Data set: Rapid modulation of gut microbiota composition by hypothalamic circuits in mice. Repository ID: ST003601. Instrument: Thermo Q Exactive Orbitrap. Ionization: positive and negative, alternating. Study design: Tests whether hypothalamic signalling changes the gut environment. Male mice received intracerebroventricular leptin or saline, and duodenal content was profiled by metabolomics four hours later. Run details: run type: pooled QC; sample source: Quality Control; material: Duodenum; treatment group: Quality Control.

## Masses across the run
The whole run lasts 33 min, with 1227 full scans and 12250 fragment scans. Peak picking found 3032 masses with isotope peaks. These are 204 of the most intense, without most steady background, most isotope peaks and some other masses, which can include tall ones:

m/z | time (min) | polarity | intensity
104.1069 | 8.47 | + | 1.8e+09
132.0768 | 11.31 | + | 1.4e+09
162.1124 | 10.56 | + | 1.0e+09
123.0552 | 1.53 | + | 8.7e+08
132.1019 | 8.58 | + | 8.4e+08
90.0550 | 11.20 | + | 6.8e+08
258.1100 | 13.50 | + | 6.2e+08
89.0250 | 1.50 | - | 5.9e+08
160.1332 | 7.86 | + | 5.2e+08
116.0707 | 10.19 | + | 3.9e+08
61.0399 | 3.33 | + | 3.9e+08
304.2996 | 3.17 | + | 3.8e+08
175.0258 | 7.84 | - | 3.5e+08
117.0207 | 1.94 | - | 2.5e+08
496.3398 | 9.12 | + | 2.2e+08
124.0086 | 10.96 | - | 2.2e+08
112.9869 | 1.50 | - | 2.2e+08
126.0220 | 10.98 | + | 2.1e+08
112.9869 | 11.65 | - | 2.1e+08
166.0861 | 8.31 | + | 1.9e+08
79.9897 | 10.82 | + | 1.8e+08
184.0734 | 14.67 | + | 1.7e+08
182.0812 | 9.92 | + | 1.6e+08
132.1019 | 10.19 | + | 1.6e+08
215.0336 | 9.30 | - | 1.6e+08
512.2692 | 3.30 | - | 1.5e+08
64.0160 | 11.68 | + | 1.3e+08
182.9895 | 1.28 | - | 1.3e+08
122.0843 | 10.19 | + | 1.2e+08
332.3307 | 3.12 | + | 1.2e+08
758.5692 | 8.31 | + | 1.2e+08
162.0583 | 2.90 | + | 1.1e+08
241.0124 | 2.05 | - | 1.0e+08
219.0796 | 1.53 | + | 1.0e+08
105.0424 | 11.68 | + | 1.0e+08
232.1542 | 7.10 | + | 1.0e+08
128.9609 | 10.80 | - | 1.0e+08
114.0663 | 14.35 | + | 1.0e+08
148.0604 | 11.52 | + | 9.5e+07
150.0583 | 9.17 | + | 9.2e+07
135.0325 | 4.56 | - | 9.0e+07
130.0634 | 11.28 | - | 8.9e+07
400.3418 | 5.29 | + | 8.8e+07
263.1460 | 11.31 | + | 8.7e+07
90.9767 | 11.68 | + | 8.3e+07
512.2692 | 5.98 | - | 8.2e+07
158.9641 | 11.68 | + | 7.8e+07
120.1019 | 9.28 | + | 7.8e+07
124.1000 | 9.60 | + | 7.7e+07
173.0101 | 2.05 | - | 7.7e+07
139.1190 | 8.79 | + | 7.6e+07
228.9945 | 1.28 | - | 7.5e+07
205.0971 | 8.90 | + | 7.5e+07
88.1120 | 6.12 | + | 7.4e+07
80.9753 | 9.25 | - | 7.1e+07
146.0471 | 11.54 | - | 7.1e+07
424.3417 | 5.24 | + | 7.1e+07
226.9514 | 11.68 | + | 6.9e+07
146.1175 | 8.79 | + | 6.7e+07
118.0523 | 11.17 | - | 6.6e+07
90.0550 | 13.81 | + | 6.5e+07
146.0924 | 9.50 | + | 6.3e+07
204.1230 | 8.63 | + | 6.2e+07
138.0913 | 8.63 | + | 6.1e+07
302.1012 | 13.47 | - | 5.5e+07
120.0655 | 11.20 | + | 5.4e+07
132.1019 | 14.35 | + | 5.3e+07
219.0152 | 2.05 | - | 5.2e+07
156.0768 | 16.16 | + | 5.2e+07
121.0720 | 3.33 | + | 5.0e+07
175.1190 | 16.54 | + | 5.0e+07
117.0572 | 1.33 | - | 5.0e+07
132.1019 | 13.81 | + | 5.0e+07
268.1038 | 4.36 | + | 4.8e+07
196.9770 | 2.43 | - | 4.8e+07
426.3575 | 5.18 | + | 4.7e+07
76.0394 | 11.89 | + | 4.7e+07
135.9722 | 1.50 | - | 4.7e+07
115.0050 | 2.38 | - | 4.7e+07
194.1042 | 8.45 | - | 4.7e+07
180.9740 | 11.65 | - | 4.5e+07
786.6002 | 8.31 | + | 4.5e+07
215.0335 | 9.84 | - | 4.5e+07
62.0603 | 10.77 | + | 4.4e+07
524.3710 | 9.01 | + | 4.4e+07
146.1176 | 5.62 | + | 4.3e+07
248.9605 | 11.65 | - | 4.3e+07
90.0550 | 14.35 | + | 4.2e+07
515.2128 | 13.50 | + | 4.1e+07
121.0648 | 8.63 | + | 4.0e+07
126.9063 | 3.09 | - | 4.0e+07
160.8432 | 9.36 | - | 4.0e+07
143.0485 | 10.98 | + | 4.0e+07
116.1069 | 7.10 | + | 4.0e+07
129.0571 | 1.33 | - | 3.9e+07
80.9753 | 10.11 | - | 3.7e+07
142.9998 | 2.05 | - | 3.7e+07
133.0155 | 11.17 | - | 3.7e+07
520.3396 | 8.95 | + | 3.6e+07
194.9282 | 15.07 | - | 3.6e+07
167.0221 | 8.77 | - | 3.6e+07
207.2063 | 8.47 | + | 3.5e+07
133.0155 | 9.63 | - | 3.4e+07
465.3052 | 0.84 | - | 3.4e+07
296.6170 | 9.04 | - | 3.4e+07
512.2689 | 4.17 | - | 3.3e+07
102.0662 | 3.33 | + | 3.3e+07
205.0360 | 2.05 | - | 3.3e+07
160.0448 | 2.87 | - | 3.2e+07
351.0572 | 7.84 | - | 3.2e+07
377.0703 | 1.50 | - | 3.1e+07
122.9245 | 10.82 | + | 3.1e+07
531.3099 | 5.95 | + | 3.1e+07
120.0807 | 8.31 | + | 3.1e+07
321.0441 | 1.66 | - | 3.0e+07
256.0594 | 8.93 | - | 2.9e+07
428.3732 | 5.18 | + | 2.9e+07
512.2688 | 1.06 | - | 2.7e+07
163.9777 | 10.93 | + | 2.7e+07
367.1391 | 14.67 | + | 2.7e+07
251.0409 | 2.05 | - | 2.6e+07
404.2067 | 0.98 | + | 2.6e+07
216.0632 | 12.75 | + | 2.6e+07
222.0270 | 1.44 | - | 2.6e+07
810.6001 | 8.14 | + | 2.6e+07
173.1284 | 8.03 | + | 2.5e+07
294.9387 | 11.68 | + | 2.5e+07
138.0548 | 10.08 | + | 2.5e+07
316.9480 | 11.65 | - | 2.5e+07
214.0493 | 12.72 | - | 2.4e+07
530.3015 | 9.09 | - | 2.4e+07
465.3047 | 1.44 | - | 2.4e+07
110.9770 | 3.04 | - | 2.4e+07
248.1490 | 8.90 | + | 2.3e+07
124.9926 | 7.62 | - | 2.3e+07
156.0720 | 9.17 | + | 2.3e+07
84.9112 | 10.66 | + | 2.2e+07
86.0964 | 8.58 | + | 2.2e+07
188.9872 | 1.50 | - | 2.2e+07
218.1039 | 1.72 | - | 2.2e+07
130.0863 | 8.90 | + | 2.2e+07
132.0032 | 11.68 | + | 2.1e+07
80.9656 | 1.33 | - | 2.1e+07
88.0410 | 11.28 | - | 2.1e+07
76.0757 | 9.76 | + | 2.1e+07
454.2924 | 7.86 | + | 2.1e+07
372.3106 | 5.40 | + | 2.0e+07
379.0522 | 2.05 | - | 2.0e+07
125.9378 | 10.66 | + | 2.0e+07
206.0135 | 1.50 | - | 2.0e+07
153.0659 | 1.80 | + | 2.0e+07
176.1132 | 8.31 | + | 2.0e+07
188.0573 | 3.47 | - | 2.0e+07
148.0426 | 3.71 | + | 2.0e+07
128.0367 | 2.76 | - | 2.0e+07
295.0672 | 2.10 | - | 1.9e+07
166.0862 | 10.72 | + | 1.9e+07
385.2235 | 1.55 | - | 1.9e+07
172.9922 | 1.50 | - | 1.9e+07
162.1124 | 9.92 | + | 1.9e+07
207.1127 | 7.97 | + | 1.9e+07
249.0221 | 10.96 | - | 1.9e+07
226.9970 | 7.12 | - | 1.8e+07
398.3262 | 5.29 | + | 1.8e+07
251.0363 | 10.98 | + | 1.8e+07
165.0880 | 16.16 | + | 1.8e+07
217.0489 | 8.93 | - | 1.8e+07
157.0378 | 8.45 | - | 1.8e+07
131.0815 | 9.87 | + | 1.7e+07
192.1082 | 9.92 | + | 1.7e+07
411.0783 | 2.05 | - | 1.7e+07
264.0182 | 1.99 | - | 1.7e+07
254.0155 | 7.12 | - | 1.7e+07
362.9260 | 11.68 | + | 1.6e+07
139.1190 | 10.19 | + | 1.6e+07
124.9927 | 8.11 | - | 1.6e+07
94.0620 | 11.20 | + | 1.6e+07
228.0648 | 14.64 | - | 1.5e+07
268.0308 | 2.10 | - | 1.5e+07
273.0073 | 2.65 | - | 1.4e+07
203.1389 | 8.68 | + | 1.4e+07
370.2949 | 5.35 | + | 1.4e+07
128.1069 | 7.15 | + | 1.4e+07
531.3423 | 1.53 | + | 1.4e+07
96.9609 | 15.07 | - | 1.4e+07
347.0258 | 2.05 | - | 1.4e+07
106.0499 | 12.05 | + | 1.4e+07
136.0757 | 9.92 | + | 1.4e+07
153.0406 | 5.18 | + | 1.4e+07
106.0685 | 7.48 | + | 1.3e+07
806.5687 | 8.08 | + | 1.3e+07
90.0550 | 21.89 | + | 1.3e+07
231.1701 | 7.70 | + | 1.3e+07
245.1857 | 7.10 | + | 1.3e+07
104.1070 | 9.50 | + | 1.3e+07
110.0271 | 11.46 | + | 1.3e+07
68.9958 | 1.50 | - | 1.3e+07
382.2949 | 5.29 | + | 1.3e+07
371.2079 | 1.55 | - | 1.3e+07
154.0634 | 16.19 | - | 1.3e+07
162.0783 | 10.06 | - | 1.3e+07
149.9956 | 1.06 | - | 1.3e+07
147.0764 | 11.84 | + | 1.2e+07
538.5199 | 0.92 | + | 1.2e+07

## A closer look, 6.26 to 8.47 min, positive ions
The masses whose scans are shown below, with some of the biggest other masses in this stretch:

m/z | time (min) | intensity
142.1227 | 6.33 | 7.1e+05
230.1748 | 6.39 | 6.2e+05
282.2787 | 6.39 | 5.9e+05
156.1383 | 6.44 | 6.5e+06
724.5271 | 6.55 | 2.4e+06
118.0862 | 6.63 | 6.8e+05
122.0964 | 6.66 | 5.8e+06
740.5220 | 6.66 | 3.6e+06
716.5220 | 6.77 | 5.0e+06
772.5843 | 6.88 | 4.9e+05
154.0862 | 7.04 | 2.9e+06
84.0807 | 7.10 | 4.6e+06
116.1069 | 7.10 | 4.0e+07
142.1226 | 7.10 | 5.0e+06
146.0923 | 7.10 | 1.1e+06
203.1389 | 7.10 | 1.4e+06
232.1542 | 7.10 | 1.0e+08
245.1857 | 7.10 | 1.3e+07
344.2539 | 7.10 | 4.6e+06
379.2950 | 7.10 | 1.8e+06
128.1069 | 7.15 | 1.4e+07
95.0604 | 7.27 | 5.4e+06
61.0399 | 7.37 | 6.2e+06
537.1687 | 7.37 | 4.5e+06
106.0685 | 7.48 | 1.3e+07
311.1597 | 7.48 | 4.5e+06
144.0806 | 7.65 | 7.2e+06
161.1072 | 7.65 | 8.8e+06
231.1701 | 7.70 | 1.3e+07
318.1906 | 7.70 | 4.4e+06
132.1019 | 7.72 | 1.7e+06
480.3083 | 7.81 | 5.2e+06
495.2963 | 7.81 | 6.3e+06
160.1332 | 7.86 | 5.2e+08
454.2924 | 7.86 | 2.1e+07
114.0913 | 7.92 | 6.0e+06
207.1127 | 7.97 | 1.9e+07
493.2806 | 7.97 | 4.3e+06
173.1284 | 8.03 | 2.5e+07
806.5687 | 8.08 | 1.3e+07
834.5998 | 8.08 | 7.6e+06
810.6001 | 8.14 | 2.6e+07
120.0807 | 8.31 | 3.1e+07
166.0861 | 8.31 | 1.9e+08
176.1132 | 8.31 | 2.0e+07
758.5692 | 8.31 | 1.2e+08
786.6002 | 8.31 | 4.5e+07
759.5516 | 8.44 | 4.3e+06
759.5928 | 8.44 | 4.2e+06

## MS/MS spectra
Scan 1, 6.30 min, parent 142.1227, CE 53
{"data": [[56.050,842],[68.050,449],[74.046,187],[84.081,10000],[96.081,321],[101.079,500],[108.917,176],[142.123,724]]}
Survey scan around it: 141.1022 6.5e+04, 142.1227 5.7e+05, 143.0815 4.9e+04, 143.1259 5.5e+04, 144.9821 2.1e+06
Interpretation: The ion is C8H16NO+. (p = 1.00).
Annotated peaks:
  142.123 = C8H16NO+ precursor
  84.081 = C5H10N+ (loss of C3H6O)
  68.050 = C4H6N+ (loss of C4H10O)
  56.050 = C3H6N+ (loss of C5H10O)

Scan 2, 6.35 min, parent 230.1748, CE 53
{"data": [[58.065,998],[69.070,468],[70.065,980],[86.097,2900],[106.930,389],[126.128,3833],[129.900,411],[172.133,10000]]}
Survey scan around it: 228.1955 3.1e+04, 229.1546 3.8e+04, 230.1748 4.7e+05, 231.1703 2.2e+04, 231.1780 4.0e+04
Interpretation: Likely formula C12H23NO3 ([M+H]+, ion C12H24NO3+). (p = 0.93).
Chance of each structure for C12H23NO3 [M+H]+:
  0.08 4-methyl-2-[(2-methyl-4-oxopentan-2-yl)amino]pentanoic acid, CC(=O)CC(C)(C)NC(CC(C)C)C(=O)O
  0.05 CCC(C)C(NC(C)(C)CC(C)=O)C(=O)O (in silico)
  0.87 none of these
Annotated peaks:
  172.133 = C9H18NO2+ (loss of C3H6O)
  126.128 = C8H16N+
  86.097 = C5H12N+
  70.065 = C4H8N+
  69.070 = C5H9+
  58.065 = C3H8N+

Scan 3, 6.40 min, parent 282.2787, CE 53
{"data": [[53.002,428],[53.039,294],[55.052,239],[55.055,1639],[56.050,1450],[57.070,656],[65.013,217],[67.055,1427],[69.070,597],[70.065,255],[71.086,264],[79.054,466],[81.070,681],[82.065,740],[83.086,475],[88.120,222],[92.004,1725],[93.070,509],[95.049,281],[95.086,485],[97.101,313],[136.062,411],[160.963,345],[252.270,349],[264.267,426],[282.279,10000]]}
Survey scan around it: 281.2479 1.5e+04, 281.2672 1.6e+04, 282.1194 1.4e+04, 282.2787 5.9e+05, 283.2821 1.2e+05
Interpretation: Best ion formula, uncertain: C18H36NO+. (p = 0.66).
Annotated peaks:
  282.279 = C18H36NO+ precursor
  97.101 = C7H13+
  95.086 = C7H11+
  95.049 = C6H7O+
  93.070 = C7H9+
  83.086 = C6H11+
  82.065 = C5H8N+
  81.070 = C6H9+
  79.054 = C6H7+
  71.086 = C5H11+
  70.065 = C4H8N+
  69.070 = C5H9+
  67.055 = C5H7+
  57.070 = C4H9+
  56.050 = C3H6N+
  55.055 = C4H7+
  53.039 = C4H5+
  53.002 = C3HO+

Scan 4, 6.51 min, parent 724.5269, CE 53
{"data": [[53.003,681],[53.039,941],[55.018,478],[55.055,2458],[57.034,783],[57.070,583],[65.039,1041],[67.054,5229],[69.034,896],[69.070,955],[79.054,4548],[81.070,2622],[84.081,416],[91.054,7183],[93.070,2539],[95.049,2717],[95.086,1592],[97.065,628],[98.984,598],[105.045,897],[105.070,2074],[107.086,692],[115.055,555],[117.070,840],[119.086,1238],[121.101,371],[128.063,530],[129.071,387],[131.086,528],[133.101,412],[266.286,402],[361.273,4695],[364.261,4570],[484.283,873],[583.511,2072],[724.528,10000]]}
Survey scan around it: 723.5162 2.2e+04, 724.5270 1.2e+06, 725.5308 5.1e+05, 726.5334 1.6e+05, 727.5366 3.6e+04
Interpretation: [M+H]+ of PE O-36:5, C41H74NO7P. (p = 0.94).
Annotated peaks:
  724.528 = C41H75NO7P+ precursor
  484.283 = C25H43NO6P+
  364.261 = C18H39NO4P+
  361.273 = C23H37O3+
  133.101 = C10H13+
  131.086 = C10H11+
  129.071 = C10H9+
  121.101 = C9H13+
  119.086 = C9H11+
  117.070 = C9H9+
  115.055 = C9H7+
  107.086 = C8H11+
  105.070 = C8H9+
  98.984 = H4O4P+
  97.065 = C6H9O+
  95.086 = C7H11+
  95.049 = C6H7O+
  93.070 = C7H9+
  91.054 = C7H7+
  84.081 = C5H10N+
  81.070 = C6H9+
  79.054 = C6H7+
  69.070 = C5H9+
  69.034 = C4H5O+
  67.054 = C5H7+
  65.039 = C5H5+
  57.070 = C4H9+
  57.034 = C3H5O+
  55.055 = C4H7+
  55.018 = C3H3O+
  53.039 = C4H5+
  53.003 = C3HO+

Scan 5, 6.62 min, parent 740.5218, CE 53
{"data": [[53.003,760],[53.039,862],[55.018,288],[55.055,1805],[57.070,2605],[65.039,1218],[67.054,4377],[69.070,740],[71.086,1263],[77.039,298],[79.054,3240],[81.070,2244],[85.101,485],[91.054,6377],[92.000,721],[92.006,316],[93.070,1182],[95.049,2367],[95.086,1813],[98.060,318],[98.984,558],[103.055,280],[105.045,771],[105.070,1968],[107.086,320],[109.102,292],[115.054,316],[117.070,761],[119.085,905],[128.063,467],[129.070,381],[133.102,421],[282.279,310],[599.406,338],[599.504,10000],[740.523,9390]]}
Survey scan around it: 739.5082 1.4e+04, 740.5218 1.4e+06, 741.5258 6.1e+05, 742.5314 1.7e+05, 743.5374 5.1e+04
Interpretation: Fragments are those of a phosphatidylethanolamine. Mass fits PE 36:4, C41H74NO8P, as [M+H]+.
Annotated peaks:
  740.523 = C41H75NO8P+ precursor
  599.504 = C39H67O4+
  133.102 = C10H13+
  119.085 = C9H11+
  117.070 = C9H9+
  105.070 = C8H9+
  98.984 = H4O4P+
  95.086 = C7H11+
  95.049 = C6H7O+
  93.070 = C7H9+
  91.054 = C7H7+
  85.101 = C6H13+
  81.070 = C6H9+
  79.054 = C6H7+
  71.086 = C5H11+
  69.070 = C5H9+
  67.054 = C5H7+
  65.039 = C5H5+
  57.070 = C4H9+
  55.055 = C4H7+
  53.039 = C4H5+
  53.003 = C3HO+

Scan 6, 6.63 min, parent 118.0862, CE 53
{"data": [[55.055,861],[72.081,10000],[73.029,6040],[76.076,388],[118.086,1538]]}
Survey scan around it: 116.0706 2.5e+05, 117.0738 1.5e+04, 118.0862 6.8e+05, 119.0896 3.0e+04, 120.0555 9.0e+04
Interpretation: The ion is C5H12NO2+. (p = 1.00). Class: Carboxylic acids and derivatives.
Annotated peaks:
  118.086 = C5H12NO2+ precursor
  73.029 = C3H5O2+ (loss of C2H7N)
  72.081 = C4H10N+ (loss of CH2O2)
  55.055 = C4H7+ (loss of CH5NO2)

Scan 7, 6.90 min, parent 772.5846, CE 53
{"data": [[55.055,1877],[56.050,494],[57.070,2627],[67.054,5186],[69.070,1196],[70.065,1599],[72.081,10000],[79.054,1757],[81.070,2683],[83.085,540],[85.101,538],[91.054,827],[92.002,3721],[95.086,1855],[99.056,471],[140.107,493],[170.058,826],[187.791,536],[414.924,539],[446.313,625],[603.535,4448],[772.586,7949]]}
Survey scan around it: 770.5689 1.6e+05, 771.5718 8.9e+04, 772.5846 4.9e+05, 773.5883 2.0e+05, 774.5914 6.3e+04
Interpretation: [M+H]+ of C43H82NO8P: CCCCCCCCC=CCCCCCCCC(=O)OCC(COP(=O)(O)OCCN(C)C)OC(=O)CCCCCCCC=CCCCCCCCC, or an isomer much like it. (p = 0.95).
Chance of each structure for C43H82NO8P [M+H]+:
  0.20 CCCCCCCCC=CCCCCCCCC(=O)OCC(COP(=O)(O)OCCN(C)C)OC(=O)CCCCCCCC=CCCCCCCCC
  0.06 PE-NMe2(22:2(13Z,16Z)/14:0), CCCCCC=CCC=CCCCCCCCCCCCC(=O)OCC(COP(=O)(O)OCCN(C)C)OC(=O)CCCCCCCCCCCCC
  0.06 PE-NMe2(14:0/22:2(13Z,16Z)), CCCCCC=CCC=CCCCCCCCCCCCC(=O)OC(COC(=O)CCCCCCCCCCCCC)COP(=O)(O)OCCN(C)C
  0.04 PE-NMe2(20:2(11Z,14Z)/16:0), CCCCCC=CCC=CCCCCCCCCCC(=O)OCC(COP(=O)(O)OCCN(C)C)OC(=O)CCCCCCCCCCCCCCC
  0.04 PE-NMe2(16:0/20:2(11Z,14Z)), CCCCCC=CCC=CCCCCCCCCCC(=O)OC(COC(=O)CCCCCCCCCCCCCCC)COP(=O)(O)OCCN(C)C
  0.60 none of these
Annotated peaks:
  772.586 = C43H83NO8P+ precursor
  603.535 = C39H71O4+
  170.058 = C4H13NO4P+
  140.107 = C8H14NO+
  95.086 = C7H11+
  91.054 = C7H7+
  85.101 = C6H13+
  83.085 = C6H11+
  81.070 = C6H9+
  79.054 = C6H7+
  72.081 = C4H10N+
  70.065 = C4H8N+
  69.070 = C5H9+
  67.054 = C5H7+
  57.070 = C4H9+
  56.050 = C3H6N+
  55.055 = C4H7+

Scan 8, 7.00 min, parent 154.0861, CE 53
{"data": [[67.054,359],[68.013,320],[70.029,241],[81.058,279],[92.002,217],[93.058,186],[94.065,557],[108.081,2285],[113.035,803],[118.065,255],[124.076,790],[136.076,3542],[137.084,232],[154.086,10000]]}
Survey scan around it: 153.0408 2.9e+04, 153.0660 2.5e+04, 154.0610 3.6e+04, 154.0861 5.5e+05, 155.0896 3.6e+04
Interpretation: Likely formula C8H11NO2 ([M+H]+, ion C8H12NO2+). (p = 0.99).
Chance of each structure for C8H11NO2 [M+H]+:
  0.36 4-Deoxypyridoxine, Cc1ncc(CO)c(C)c1O
  0.04 5-(hydroxymethyl)-2,6-dimethylpyridin-3-ol, Cc1nc(C)c(CO)cc1O
  0.03 4-(hydroxymethyl)-2,5-dimethylpyridin-3-ol, Cc1cnc(C)c(O)c1CO
  0.57 none of these
Annotated peaks:
  154.086 = C8H12NO2+ precursor
  136.076 = C8H10NO+ (loss of H2O)
  124.076 = C7H10NO+ (loss of CH2O)
  118.065 = C8H8N+ (loss of 2 H2O)
  108.081 = C7H10N+ (loss of CH2O2)
  94.065 = C6H8N+ (loss of C2H4O2)
  70.029 = C3H4NO+ (loss of C5H8O)
  68.013 = C3H2NO+ (loss of C5H10O)
  67.054 = C5H7+ (loss of C3H5NO2)

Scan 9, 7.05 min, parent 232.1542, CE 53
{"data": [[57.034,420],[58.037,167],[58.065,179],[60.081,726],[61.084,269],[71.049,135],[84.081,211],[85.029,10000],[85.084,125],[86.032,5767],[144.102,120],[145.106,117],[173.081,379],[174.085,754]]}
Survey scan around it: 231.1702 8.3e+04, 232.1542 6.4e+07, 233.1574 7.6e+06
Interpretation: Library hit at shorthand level: CAR 4:0 | C11H21NO4 | [M+H]+.
Annotated peaks:
  144.102 = C7H14NO2+ (loss of C4H8O2)
  85.029 = C4H5O2+
  84.081 = C5H10N+
  71.049 = C4H7O+
  60.081 = C3H10N+
  57.034 = C3H5O+

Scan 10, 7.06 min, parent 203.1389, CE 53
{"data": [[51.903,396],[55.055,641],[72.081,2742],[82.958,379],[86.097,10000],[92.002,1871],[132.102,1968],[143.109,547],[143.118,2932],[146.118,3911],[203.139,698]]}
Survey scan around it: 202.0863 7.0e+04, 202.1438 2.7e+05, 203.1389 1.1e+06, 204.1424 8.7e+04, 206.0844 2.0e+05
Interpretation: The ion is C9H19N2O3+. (p = 1.00).
Annotated peaks:
  203.139 = C9H19N2O3+ precursor
  146.118 = C7H16NO2+ (loss of C2H3NO)
  143.118 = C7H15N2O+ (loss of C2H4O2)
  132.102 = C6H14NO2+ (loss of C3H5NO)
  86.097 = C5H12N+
  72.081 = C4H10N+
  55.055 = C4H7+

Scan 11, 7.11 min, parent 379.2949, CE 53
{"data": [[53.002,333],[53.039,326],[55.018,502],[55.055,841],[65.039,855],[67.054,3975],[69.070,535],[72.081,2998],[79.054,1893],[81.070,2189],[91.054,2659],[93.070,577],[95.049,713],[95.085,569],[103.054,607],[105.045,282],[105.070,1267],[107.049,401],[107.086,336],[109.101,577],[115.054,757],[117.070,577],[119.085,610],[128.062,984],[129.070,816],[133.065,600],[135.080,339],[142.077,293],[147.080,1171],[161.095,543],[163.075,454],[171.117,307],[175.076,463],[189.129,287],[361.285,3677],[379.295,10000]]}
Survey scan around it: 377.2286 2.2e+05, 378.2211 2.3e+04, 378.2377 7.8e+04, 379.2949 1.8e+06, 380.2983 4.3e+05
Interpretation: Ion C22H39N2O3+; neutral C22H38N2O3, RDBE 5; structure open.
Annotated peaks:
  379.295 = C22H39N2O3+ precursor
  361.285 = C22H37N2O2+ (loss of H2O)
  175.076 = C11H11O2+
  171.117 = C13H15+
  163.075 = C10H11O2+
  161.095 = C11H13O+
  147.080 = C10H11O+
  135.080 = C9H11O+
  133.065 = C9H9O+
  129.070 = C10H9+
  128.062 = C10H8+•
  119.085 = C9H11+
  117.070 = C9H9+
  115.054 = C9H7+
  109.101 = C8H13+
  107.086 = C8H11+
  107.049 = C7H7O+
  105.070 = C8H9+
  105.045 = C6H5N2+
  103.054 = C8H7+
  95.085 = C7H11+
  95.049 = C6H7O+
  93.070 = C7H9+
  91.054 = C7H7+
  81.070 = C6H9+
  79.054 = C6H7+
  72.081 = C4H10N+
  69.070 = C5H9+
  67.054 = C5H7+
  65.039 = C5H5+
  55.055 = C4H7+
  55.018 = C3H3O+
  53.039 = C4H5+
  53.002 = C3HO+

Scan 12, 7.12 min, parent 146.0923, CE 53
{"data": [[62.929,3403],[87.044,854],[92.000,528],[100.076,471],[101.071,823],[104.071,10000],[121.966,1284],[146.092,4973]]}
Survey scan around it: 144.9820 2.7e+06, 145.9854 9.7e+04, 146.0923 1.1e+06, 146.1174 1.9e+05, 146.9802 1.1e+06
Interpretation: Likely formula C5H11N3O2 ([M+H]+, ion C5H12N3O2+). (p = 0.94).
Chance of each structure for C5H11N3O2 [M+H]+:
  0.13 Creatine methyl ester, COC(=O)CN(C)C(=N)N
  0.87 none of these
Annotated peaks:
  146.092 = C5H12N3O2+ precursor
  104.071 = C4H10NO2+ (loss of CH2N2)
  101.071 = C4H9N2O+ (loss of CH3NO)
  87.044 = C4H7O2+ (loss of CH5N3)

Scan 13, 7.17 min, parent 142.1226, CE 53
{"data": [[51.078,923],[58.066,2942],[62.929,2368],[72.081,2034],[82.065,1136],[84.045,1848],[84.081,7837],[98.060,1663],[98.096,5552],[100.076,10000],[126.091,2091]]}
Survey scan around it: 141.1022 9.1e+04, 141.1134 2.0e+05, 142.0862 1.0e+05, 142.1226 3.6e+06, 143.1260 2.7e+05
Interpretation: The ion is C8H16NO+. (p = 1.00).
Annotated peaks:
  126.091 = C7H12NO+ (loss of CH4)
  100.076 = C5H10NO+ (loss of C3H6)
  98.096 = C6H12N+ (loss of C2H4O)
  98.060 = C5H8NO+ (loss of C3H8)
  84.081 = C5H10N+ (loss of C3H6O)
  84.045 = C4H6NO+ (loss of C4H10)
  82.065 = C5H8N+ (loss of C3H8O)
  72.081 = C4H10N+ (loss of C4H6O)
  58.066 = C3H8N+ (loss of C5H8O)

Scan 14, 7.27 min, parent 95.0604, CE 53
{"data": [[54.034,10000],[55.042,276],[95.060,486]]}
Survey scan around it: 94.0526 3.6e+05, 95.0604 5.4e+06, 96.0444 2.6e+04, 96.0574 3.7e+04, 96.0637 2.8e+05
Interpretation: The ion is C5H7N2+. May be an in-source fragment. (p = 1.00).
Annotated peaks:
  95.060 = C5H7N2+ precursor
  54.034 = C3H4N+ (loss of C2H3N)

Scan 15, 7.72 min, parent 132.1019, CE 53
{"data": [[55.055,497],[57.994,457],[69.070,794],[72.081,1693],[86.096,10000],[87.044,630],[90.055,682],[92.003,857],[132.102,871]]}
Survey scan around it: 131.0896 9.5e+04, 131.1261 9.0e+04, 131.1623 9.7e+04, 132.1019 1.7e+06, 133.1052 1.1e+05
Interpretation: Tentatively Leucine, CC(C)CC(N)C(=O)O or a related isomer (C6H13NO2, [M+H]+). (p = 0.53).
Chance of each structure for C6H13NO2 [M+H]+:
  0.28 Leucine, CC(C)CC(N)C(=O)O
  0.09 Isoleucine, CCC(C)C(N)C(=O)O
  0.63 none of these
Annotated peaks:
  132.102 = C6H14NO2+ precursor
  90.055 = C3H8NO2+ (loss of C3H6)
  87.044 = C4H7O2+ (loss of C2H7N)
  86.096 = C5H12N+ (loss of CH2O2)
  72.081 = C4H10N+ (loss of C2H4O2)
  69.070 = C5H9+ (loss of CH5NO2)
  55.055 = C4H7+ (loss of C2H7NO2)

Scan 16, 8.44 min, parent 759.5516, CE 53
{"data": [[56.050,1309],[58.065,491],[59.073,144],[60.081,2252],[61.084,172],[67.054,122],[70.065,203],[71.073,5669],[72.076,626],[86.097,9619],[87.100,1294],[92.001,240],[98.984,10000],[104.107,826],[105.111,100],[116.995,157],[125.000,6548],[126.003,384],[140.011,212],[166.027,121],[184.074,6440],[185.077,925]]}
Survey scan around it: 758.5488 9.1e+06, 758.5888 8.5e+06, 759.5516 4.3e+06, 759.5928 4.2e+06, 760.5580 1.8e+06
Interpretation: Low-mass fragments fit 104.107 C5H14NO+, 86.097 C5H12N+, 60.081 C3H10N+, 56.050 C3H6N+. The spectrum may be mixed.

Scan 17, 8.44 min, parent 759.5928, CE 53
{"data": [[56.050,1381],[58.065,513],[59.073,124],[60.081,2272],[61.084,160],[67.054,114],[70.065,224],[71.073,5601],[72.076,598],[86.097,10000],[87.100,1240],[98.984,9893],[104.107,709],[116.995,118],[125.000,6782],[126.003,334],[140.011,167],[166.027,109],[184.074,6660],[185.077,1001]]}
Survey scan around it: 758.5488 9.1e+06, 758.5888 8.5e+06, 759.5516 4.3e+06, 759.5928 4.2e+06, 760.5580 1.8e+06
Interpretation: Low-mass fragments fit 104.107 C5H14NO+, 86.097 C5H12N+, 60.081 C3H10N+, 58.065 C3H8N+, 56.050 C3H6N+. The spectrum may be mixed.

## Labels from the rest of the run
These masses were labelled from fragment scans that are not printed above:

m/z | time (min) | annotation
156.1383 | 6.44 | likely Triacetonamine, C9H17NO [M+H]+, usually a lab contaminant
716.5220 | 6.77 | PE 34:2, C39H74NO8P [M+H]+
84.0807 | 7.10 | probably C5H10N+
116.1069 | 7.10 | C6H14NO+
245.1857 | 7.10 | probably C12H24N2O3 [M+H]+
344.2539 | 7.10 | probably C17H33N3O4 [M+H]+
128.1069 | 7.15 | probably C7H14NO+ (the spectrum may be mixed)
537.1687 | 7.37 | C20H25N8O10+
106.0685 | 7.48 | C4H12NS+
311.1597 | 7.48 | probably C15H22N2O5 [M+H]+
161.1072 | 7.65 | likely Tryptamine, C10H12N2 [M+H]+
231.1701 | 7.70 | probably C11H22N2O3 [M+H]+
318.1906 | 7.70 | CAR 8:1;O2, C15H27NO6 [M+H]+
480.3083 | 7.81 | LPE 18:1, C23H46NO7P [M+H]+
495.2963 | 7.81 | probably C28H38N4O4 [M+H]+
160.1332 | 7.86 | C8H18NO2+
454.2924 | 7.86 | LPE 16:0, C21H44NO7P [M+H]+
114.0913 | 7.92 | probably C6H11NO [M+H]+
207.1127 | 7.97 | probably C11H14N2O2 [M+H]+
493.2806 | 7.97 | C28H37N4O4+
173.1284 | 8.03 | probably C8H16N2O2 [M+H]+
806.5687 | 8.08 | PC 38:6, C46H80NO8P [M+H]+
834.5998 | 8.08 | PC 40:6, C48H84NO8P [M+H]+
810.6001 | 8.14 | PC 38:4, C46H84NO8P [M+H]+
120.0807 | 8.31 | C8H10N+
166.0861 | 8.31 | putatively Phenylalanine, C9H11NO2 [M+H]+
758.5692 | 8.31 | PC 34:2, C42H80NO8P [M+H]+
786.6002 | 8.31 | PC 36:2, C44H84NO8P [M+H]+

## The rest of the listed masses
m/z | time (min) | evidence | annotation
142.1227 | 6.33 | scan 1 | C8H16NO+
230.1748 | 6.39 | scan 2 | probably C12H23NO3 [M+H]+
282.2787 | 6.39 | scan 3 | tentatively C18H36NO+
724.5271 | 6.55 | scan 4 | PE O-36:5, C41H74NO7P [M+H]+
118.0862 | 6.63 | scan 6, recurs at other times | C5H12NO2+ (perhaps background, or a peak's tail)
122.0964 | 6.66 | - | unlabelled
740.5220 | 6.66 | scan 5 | PE 36:4, C41H74NO8P [M+H]+
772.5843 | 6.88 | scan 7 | CCCCCCCCC=CCCCCCCCC(=O)OCC(COP(=O)(O)OCCN(C)C)OC(=O)CCCCCCCC=CCCCCCCCC or an isomer, C43H82NO8P [M+H]+
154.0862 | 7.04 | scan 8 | probably C8H11NO2 [M+H]+
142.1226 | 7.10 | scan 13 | C8H16NO+
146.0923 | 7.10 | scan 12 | probably C5H11N3O2 [M+H]+
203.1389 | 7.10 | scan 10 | C9H19N2O3+
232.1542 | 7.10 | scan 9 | putatively CAR 4:0, C11H21NO4 [M+H]+
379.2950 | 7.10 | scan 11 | C22H39N2O3+
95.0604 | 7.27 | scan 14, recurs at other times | C5H7N2+ (perhaps background, or a peak's tail)
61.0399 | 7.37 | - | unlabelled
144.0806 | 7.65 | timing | probably [M+H-NH3]+ of the molecule that gives 161.1072 (likely Tryptamine)
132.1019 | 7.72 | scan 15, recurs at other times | tentatively Leucine or an isomer, C6H13NO2 [M+H]+ (perhaps background, or a peak's tail)
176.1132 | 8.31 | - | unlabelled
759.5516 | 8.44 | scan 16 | unlabelled
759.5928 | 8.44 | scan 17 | unlabelled

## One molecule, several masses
- At 7.65 min, 2 masses probably come from one molecule, likely Tryptamine (C10H12N2): 161.1072 [M+H]+ and 144.0806 [M+H-NH3]+.